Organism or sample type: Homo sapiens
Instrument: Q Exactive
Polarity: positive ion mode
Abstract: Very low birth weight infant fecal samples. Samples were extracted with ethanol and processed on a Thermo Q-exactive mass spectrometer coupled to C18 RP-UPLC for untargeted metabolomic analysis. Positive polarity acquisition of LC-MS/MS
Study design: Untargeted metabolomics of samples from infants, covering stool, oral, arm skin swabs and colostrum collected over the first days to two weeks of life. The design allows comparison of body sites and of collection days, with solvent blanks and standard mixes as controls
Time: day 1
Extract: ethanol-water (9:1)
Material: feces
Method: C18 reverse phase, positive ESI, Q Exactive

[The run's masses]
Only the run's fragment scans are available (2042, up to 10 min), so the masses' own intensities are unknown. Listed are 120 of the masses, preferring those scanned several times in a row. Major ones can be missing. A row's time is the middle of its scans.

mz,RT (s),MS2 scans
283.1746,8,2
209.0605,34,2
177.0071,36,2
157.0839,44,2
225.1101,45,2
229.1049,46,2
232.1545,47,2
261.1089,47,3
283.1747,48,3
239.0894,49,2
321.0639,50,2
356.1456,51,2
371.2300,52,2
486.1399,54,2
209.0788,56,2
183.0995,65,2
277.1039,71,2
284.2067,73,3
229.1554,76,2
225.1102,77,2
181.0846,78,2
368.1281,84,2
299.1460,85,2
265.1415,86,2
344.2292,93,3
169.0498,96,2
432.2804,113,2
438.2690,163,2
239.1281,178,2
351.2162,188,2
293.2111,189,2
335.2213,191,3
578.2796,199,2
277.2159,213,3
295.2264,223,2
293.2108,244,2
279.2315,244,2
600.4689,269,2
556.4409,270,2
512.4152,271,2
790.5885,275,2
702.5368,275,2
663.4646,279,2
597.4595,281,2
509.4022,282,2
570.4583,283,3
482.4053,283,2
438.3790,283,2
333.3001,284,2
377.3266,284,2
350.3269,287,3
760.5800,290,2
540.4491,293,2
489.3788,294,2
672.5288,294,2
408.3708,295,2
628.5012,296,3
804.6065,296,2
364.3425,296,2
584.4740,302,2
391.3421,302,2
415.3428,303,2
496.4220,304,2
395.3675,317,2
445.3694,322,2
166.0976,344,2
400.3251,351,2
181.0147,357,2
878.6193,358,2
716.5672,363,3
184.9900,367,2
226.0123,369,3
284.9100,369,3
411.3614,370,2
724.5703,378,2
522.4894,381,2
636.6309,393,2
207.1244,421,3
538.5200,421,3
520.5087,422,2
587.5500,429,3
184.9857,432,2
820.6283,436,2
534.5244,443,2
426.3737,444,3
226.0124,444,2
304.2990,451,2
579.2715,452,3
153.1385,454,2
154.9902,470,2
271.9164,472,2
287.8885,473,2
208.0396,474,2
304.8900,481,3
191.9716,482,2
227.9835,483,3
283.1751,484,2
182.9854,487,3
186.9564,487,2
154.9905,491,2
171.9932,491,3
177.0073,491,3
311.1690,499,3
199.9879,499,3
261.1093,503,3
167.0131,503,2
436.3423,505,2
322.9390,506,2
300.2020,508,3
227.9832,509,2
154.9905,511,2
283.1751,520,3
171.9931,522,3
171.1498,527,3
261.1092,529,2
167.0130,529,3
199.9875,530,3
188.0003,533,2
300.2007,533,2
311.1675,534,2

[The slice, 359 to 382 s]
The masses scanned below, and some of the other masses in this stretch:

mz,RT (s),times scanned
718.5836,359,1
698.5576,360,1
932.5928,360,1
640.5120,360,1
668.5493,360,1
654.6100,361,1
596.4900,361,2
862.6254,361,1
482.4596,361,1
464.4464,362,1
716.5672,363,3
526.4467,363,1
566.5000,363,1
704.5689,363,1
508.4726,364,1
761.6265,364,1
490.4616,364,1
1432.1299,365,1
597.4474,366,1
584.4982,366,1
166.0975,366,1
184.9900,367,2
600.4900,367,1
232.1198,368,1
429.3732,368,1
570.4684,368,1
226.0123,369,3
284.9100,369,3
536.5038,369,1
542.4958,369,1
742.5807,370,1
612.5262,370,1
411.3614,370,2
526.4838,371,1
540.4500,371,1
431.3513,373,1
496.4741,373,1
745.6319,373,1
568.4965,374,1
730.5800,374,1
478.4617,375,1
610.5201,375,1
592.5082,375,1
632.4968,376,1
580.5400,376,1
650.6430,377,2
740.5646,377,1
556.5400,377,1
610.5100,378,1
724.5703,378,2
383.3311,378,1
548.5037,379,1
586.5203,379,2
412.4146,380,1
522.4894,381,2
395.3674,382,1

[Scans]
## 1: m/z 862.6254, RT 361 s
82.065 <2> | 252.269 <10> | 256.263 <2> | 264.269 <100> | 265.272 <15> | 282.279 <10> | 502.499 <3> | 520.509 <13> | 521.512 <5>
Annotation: C46H87NO13, seen as [M+H]+: Hex2Cer 18:1;O2/16:0. (dihexosylceramide).
Peak assignments:
- 82.065: C5H8N+
- 252.269: C17H34N+
- 256.263: C16H34NO+
- 264.269: C18H34N+
- 282.279: C18H36NO+
- 502.499: C34H64NO+
- 520.509: C34H66NO2+

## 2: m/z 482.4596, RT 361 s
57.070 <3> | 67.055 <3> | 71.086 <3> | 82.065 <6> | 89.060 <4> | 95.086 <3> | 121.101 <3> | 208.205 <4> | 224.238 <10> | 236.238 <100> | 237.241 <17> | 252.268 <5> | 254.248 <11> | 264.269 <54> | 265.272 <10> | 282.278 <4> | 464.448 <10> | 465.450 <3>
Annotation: ceramide; Cer 30:1;O2; C30H59NO3; [M+H]+. Sum composition; the individual chains are not resolved.
Peak assignments:
- 82.065: C5H8N+
- 224.238: C15H30N+
- 236.238: C16H30N+
- 252.268: C17H34N+
- 254.248: C16H32NO+
- 264.269: C18H34N+
- 464.448: C30H58NO2+ (H2O lost)

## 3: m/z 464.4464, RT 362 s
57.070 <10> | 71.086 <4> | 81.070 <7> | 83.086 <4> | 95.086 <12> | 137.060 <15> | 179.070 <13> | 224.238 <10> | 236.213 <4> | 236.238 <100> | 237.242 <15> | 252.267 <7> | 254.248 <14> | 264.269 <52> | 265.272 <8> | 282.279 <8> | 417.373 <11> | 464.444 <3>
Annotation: Elutes with scan 2, and together they fit one molecule, C30H59NO3, as [M+H]+ there and [M+H-H2O]+ here. Lipid: Cer 30:1;O2 (C30H59NO3, [M+H-H2O]+). Only the total of carbons and double bonds is known.
Peak assignments:
- 57.070: C4H9+
- 71.086: C5H11+
- 81.070: C6H9+
- 83.086: C6H11+
- 95.086: C7H11+
- 137.060: C8H9O2+
- 224.238: C15H30N+
- 236.238: C16H30N+
- 254.248: C16H32NO+
- 264.269: C18H34N+
- 282.279: C18H36NO+
- 464.444: C30H58NO2+ precursor

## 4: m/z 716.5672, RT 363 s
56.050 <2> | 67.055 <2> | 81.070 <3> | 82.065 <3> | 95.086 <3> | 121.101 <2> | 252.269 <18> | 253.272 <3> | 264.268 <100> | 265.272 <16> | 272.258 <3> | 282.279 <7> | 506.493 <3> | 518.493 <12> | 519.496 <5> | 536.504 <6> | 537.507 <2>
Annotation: Likely the lipid HexCer 34:1;O3 (C40H77NO9, [M+H]+).
Peak assignments:
- 252.269: C17H34N+
- 264.268: C18H34N+
- 282.279: C18H36NO+
- 518.493: C34H64NO2+
- 536.504: C34H66NO3+

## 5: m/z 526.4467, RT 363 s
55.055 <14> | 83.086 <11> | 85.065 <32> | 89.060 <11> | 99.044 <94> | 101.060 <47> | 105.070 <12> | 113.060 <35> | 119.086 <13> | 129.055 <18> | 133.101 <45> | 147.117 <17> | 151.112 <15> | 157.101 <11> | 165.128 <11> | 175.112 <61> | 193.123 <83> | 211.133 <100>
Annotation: Best ion formula, uncertain: C31H60NO5+. This ion alone may not settle the call.
Peak assignments:
- 55.055: C4H7+
- 83.086: C6H11+
- 85.065: C5H9O+
- 99.044: C5H7O2+
- 101.060: C5H9O2+
- 105.070: C8H9+
- 113.060: C6H9O2+
- 119.086: C9H11+
- 129.055: C6H9O3+
- 133.101: C10H13+
- 147.117: C11H15+
- 151.112: C10H15O+
- 157.101: C12H13+
- 165.128: C11H17O+
- 175.112: C12H15O+
- 193.123: C12H17O2+
- 211.133: C12H19O3+

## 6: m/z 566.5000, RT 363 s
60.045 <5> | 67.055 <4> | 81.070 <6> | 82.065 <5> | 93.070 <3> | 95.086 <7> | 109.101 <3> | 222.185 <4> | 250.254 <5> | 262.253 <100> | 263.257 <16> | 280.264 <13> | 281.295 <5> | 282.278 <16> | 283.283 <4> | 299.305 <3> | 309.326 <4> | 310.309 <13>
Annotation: Best ion formula, uncertain: C31H68NO7+. The call may need more than this one scan.
Peak assignments:
- 67.055: C5H7+
- 81.070: C6H9+
- 95.086: C7H11+
- 250.254: C17H32N+
- 262.253: C18H32N+
- 280.264: C18H34NO+
- 282.278: C18H36NO+
- 310.309: C20H40NO+

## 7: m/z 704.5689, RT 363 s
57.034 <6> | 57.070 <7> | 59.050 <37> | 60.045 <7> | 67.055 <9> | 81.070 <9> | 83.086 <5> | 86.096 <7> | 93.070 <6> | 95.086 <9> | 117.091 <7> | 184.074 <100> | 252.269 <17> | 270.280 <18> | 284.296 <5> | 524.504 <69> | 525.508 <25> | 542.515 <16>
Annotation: Losses from the precursor: C6H10O5 to 542.515, C6H12O6 to 524.504. By mass alone: 95.086 C7H11+, 93.070 C7H9+, 86.096 C5H12N+, 83.086 C6H11+, 81.070 C6H9+, 67.055 C5H7+, 60.045 C2H6NO+, 59.050 C3H7O+, 57.070 C4H9+, 57.034 C3H5O+. Formula: undetermined. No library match.

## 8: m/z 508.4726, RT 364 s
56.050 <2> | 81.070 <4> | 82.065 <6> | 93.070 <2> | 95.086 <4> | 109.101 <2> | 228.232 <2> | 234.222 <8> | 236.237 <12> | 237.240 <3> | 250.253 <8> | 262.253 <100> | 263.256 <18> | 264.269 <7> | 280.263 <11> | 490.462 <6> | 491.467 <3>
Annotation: A weak lead: Cer 32:2;O2, C32H61NO3, [M+H]+.
Peak assignments:
- 82.065: C5H8N+
- 234.222: C16H28N+
- 236.237: C16H30N+
- 250.253: C17H32N+
- 262.253: C18H32N+
- 264.269: C18H34N+
- 280.263: C18H34NO+
- 490.462: C32H60NO2+ (H2O lost)

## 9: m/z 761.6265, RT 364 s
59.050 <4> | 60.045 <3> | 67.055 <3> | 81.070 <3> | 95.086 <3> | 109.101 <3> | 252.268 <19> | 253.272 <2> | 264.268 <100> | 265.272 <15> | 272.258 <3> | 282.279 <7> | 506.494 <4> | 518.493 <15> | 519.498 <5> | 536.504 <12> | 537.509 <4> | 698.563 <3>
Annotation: A weak lead: HexCer 36:1;O3, C42H81NO9, [M+NH4]+.
Peak assignments:
- 252.268: C17H34N+
- 264.268: C18H34N+
- 282.279: C18H36NO+
- 536.504: C34H66NO3+

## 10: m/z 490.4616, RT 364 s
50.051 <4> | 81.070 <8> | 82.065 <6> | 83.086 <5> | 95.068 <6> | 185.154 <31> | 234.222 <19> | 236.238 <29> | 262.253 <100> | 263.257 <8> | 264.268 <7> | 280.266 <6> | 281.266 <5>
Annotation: Elutes with scan 8, and together they fit one molecule, C32H61NO3, as [M+H]+ there and [M+H-H2O]+ here. Likely the lipid Cer 32:2;O2 (C32H61NO3, [M+H-H2O]+).
Peak assignments:
- 81.070: C6H9+
- 82.065: C5H8N+
- 83.086: C6H11+
- 185.154: C11H21O2+
- 234.222: C16H28N+
- 236.238: C16H30N+
- 262.253: C18H32N+
- 264.268: C18H34N+
- 280.266: C18H34NO+

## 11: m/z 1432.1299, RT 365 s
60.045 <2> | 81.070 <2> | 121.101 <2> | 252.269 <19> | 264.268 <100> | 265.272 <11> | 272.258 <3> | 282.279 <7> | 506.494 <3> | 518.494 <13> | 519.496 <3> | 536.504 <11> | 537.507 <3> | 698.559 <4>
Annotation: Comes out with scan 4, and the two masses fit one molecule, C40H77NO9, as [M+H]+ there and [2M+H]+ here. That would make the ion C80H155N2O18+.
Peak assignments:
- 252.269: C17H34N+
- 264.268: C18H34N+
- 282.279: C18H36NO+
- 518.494: C34H64NO2+

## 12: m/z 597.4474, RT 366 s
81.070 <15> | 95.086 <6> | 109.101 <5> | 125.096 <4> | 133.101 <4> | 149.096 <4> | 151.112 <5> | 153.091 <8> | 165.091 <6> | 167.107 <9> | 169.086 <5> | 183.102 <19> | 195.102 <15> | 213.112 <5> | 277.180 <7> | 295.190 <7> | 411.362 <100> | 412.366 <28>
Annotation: By mass alone: 109.101 C8H13+, 95.086 C7H11+, 81.070 C6H9+. Formula: undetermined. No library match.

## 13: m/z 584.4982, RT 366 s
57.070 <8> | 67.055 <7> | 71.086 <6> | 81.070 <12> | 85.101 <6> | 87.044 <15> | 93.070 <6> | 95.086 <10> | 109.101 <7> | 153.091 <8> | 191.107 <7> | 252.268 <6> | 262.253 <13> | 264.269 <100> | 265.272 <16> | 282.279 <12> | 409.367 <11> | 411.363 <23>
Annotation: Best ion formula, uncertain: C36H67NNaO3+. This ion alone may not settle the call.
Peak assignments:
- 57.070: C4H9+
- 67.055: C5H7+
- 71.086: C5H11+
- 81.070: C6H9+
- 85.101: C6H13+
- 87.044: C4H7O2+
- 93.070: C7H9+
- 95.086: C7H11+
- 109.101: C8H13+
- 153.091: C9H13O2+
- 191.107: C12H15O2+
- 252.268: C17H34N+
- 264.269: C18H34N+
- 282.279: C18H36NO+
- 411.363: C27H48NaO+

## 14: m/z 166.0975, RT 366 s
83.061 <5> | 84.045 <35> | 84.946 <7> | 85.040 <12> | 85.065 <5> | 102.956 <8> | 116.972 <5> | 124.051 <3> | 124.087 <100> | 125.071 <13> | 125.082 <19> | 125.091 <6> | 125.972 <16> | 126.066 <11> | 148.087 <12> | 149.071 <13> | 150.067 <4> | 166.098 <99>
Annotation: Likely formula C8H11N3O ([M+H]+, ion C8H12N3O+).
Ranked candidates for C8H11N3O [M+H]+:
- N-(2,4-diaminophenyl)acetamide, CC(=O)Nc1ccc(N)cc1N (0.06)
- CC(=O)Nc1ccc(C)c(N)n1 (in silico) (0.05)
- CC(=O)Nc1nc(N)ccc1C (in silico) (0.04)
- CC(=O)Nc1cc(C)cc(N)n1 (in silico) (0.04)
- other (0.81)
Peak assignments:
- 83.061: C4H7N2+ (C4H5NO lost)
- 84.045: C4H6NO+ (C4H6N2 lost)
- 85.040: C3H5N2O+ (C5H7N lost)
- 85.065: C5H9O+ (C3H3N3 lost)
- 124.087: C6H10N3+ (C2H2O lost)
- 125.071: C6H9N2O+ (C2H3N lost)
- 126.066: C5H8N3O+ (C3H4 lost)
- 148.087: C8H10N3+ (H2O lost)
- 149.071: C8H9N2O+ (NH3 lost)
- 166.098: C8H12N3O+ precursor

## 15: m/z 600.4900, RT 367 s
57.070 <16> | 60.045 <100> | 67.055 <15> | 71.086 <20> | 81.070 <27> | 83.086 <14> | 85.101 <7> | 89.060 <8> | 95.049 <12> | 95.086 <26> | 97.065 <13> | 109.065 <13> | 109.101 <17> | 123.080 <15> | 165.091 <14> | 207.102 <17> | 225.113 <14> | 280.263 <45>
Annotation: By mass alone: 109.101 C8H13+, 95.086 C7H11+, 89.060 C4H9O2+, 85.101 C6H13+, 83.086 C6H11+, 81.070 C6H9+, 71.086 C5H11+, 67.055 C5H7+, 60.045 C2H6NO+, 57.070 C4H9+. Formula: undetermined. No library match.

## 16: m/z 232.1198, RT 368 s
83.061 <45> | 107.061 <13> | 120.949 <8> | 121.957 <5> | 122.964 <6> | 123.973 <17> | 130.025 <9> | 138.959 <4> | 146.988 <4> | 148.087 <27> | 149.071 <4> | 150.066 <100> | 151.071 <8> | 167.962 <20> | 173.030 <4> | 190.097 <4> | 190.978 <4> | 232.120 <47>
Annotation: Likely formula C11H13N5O ([M+H]+, ion C11H14N5O+).
Peak assignments:
- 83.061: C4H7N2+
- 107.061: C6H7N2+
- 148.087: C8H10N3+ (C3H4N2O lost)
- 150.066: C7H8N3O+ (C4H6N2 lost)
- 232.120: C11H14N5O+ precursor

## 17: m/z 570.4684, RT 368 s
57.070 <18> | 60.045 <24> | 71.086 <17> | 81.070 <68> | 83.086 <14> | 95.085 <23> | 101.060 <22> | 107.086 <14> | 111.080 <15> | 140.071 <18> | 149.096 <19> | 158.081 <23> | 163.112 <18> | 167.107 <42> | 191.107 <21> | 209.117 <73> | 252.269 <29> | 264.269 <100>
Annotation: By mass alone: 107.086 C8H11+, 95.085 C7H11+, 83.086 C6H11+, 81.070 C6H9+, 71.086 C5H11+, 60.045 C2H6NO+, 57.070 C4H9+. Formula: undetermined. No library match.

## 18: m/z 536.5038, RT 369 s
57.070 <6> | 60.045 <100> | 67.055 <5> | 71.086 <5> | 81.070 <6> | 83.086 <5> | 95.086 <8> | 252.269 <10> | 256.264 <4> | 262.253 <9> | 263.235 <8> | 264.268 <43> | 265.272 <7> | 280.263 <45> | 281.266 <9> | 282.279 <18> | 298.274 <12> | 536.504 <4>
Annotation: Cer 18:1;O2/16:1, C34H65NO3, [M+H]+; ceramide by its class-specific fragments. Double-bond positions are not determined.
Peak assignments:
- 57.070: C4H9+
- 60.045: C2H6NO+
- 67.055: C5H7+
- 71.086: C5H11+
- 81.070: C6H9+
- 83.086: C6H11+
- 95.086: C7H11+
- 252.269: C17H34N+
- 256.264: C16H34NO+
- 262.253: C18H32N+
- 264.268: C18H34N+
- 280.263: C18H34NO+
- 282.279: C18H36NO+
- 298.274: C18H36NO2+
- 536.504: C34H66NO3+ precursor

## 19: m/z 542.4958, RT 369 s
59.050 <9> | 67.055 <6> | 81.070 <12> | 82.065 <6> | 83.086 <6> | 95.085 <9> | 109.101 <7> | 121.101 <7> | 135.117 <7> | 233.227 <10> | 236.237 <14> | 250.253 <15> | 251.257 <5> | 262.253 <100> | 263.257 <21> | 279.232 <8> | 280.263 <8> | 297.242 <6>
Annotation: A weak lead: Cer 36:4;O2, C36H65NO3, [M+H-H2O]+.
Peak assignments:
- 59.050: C3H7O+
- 67.055: C5H7+
- 81.070: C6H9+
- 82.065: C5H8N+
- 83.086: C6H11+
- 95.085: C7H11+
- 109.101: C8H13+
- 121.101: C9H13+
- 135.117: C10H15+
- 233.227: C17H29+
- 236.237: C16H30N+
- 250.253: C17H32N+
- 262.253: C18H32N+
- 279.232: C18H31O2+
- 280.263: C18H34NO+

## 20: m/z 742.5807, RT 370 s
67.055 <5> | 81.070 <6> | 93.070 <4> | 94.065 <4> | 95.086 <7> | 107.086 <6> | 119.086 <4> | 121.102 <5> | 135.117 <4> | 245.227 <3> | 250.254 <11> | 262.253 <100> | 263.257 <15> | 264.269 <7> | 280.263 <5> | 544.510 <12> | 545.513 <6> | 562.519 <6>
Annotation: Lipid HexCer 36:2;O3 (C42H79NO9, [M+H]+); chains and positions are not fixed.
Peak assignments:
- 67.055: C5H7+
- 81.070: C6H9+
- 95.086: C7H11+
- 107.086: C8H11+
- 121.102: C9H13+
- 250.254: C17H32N+
- 262.253: C18H32N+
- 264.269: C18H34N+
- 280.263: C18H34NO+
- 544.510: C36H66NO2+
- 562.519: C36H68NO3+

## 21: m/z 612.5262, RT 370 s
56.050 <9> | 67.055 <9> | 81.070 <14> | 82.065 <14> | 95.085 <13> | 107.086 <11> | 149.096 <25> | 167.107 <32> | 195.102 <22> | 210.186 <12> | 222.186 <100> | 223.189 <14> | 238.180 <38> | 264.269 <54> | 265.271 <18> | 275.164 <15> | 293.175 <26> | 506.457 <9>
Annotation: By mass alone: 107.086 C8H11+, 95.085 C7H11+, 82.065 C5H8N+, 81.070 C6H9+, 67.055 C5H7+, 56.050 C3H6N+. Formula: undetermined. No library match.

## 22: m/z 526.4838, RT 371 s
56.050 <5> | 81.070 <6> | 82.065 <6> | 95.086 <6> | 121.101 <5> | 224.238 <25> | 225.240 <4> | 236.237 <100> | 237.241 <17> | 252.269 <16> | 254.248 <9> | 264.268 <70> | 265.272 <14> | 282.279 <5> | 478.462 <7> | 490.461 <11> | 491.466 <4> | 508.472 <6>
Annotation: Composition C32H64NO4+; not identified further.
Peak assignments:
- 56.050: C3H6N+
- 81.070: C6H9+
- 82.065: C5H8N+
- 95.086: C7H11+
- 121.101: C9H13+
- 224.238: C15H30N+
- 236.237: C16H30N+
- 252.269: C17H34N+
- 254.248: C16H32NO+
- 264.268: C18H34N+
- 282.279: C18H36NO+
- 478.462: C31H60NO2+ (CH4O2 lost)
- 490.461: C32H60NO2+ (2 H2O lost)
- 508.472: C32H62NO3+ (H2O lost)

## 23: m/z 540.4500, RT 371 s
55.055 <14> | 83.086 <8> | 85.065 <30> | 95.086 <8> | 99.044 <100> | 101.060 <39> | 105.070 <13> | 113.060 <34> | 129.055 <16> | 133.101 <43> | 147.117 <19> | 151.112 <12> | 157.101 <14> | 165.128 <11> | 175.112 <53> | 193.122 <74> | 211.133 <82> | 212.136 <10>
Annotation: By mass alone: 157.101 C12H13+, 147.117 C11H15+, 133.101 C10H13+, 105.070 C8H9+, 95.086 C7H11+, 83.086 C6H11+, 55.055 C4H7+. Formula: undetermined. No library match.

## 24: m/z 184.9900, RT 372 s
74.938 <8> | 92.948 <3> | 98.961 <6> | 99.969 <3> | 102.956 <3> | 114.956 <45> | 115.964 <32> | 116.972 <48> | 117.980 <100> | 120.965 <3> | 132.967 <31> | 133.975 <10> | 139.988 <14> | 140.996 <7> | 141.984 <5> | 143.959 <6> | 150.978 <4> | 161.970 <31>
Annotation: Likely inorganic or metal-containing ion.

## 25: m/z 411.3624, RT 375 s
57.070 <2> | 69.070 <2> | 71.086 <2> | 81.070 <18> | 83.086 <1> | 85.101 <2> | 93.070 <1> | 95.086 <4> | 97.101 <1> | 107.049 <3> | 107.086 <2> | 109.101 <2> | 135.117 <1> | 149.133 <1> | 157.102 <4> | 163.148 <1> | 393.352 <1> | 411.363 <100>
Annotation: Composition C29H47O+; not identified further. Likely class: Steroids and steroid derivatives.
Peak assignments:
- 57.070: C4H9+
- 69.070: C5H9+
- 71.086: C5H11+
- 81.070: C6H9+
- 83.086: C6H11+
- 85.101: C6H13+
- 93.070: C7H9+
- 95.086: C7H11+
- 97.101: C7H13+
- 107.049: C7H7O+
- 107.086: C8H11+
- 109.101: C8H13+
- 135.117: C10H15+
- 149.133: C11H17+
- 157.102: C12H13+
- 163.148: C12H19+
- 393.352: C29H45+ (H2O lost)
- 411.363: C29H47O+ precursor

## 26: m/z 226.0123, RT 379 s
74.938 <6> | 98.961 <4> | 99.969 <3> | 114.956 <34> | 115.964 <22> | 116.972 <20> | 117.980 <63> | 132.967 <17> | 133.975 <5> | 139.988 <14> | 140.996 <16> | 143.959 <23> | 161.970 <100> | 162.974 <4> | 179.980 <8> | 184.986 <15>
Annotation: Likely inorganic or metal-containing ion.

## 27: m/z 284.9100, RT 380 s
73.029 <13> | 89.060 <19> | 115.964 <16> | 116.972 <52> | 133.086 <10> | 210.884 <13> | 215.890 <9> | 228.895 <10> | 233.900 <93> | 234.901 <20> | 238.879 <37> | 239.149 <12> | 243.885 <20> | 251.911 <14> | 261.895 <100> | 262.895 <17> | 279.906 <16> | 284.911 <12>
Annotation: Likely inorganic or metal-containing ion.

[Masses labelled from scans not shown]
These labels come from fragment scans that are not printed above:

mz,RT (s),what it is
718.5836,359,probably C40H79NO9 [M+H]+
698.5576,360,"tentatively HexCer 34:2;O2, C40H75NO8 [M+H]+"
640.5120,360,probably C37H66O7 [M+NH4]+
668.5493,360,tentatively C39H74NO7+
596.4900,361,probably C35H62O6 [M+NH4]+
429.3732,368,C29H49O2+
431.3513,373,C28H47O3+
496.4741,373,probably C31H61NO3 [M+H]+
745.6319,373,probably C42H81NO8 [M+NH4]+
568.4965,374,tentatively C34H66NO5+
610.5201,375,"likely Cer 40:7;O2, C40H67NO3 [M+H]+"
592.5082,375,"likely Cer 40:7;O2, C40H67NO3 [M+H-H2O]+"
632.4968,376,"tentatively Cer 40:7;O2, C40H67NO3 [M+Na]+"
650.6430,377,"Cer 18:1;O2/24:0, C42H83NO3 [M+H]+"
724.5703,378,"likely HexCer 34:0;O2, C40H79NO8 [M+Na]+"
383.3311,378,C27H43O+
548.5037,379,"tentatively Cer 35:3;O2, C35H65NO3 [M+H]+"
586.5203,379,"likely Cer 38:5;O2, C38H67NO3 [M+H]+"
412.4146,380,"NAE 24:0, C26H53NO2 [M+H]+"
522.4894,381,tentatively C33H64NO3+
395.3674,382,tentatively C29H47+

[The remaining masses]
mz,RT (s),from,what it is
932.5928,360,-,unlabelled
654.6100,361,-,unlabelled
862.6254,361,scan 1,"putatively Hex2Cer 18:1;O2/16:0, C46H87NO13 [M+H]+"
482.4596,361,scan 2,"Cer 30:1;O2, C30H59NO3 [M+H]+"
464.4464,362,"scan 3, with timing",probably [M+H-H2O]+ of the molecule that gives 482.4596 (Cer 30:1;O2)
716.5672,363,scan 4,"likely HexCer 34:1;O3, C40H77NO9 [M+H]+"
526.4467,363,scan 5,tentatively C31H60NO5+
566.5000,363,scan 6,tentatively C31H68NO7+
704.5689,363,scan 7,unlabelled
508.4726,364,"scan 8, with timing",probably [M+H]+ of the molecule that gives 490.4616 (likely Cer 32:2;O2)
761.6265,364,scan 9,"tentatively HexCer 36:1;O3, C42H81NO9 [M+NH4]+"
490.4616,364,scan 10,"likely Cer 32:2;O2, C32H61NO3 [M+H-H2O]+"
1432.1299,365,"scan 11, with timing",probably [2M+H]+ of the molecule that gives 716.5672 (likely HexCer 34:1;O3)
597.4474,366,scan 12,unlabelled
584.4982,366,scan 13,tentatively C36H67NNaO3+
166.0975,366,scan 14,probably C8H11N3O [M+H]+
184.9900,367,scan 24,probably an inorganic or metal-containing ion
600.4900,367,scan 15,unlabelled
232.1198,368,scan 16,probably C11H13N5O [M+H]+
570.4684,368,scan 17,unlabelled
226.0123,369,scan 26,probably an inorganic or metal-containing ion
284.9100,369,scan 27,probably an inorganic or metal-containing ion
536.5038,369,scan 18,"Cer 18:1;O2/16:1, C34H65NO3 [M+H]+"
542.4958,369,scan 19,"tentatively Cer 36:4;O2, C36H65NO3 [M+H-H2O]+"
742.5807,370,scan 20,"HexCer 36:2;O3, C42H79NO9 [M+H]+"
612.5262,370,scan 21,unlabelled
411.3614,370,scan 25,C29H47O+
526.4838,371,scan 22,C32H64NO4+
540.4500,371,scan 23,unlabelled
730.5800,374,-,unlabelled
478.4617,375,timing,probably [M+H-H2O]+ of the molecule that gives 496.4741 (C31H61NO3)
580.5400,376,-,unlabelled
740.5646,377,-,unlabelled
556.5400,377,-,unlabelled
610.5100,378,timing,probably [M+H]+ of the molecule that gives 632.4968 (tentatively Cer 40:7;O2)

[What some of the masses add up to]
- At 361 s, 2 masses probably come from one molecule, Cer 30:1;O2 (C30H59NO3): 482.4596 [M+H]+ and 464.4464 [M+H-H2O]+.
- At 363 s, 2 masses probably come from one molecule, likely HexCer 34:1;O3 (C40H77NO9): 716.5672 [M+H]+ and 1432.1299 [2M+H]+.
- At 364 s, 2 masses probably come from one molecule, likely Cer 32:2;O2 (C32H61NO3): 490.4616 [M+H-H2O]+ and 508.4726 [M+H]+.
- At 373 s, 2 masses probably come from one molecule, C31H61NO3: 496.4741 [M+H]+ and 478.4617 [M+H-H2O]+.
- At 376 s, 2 masses probably come from one molecule, tentatively Cer 40:7;O2 (C40H67NO3): 632.4968 [M+Na]+ and 610.5100 [M+H]+.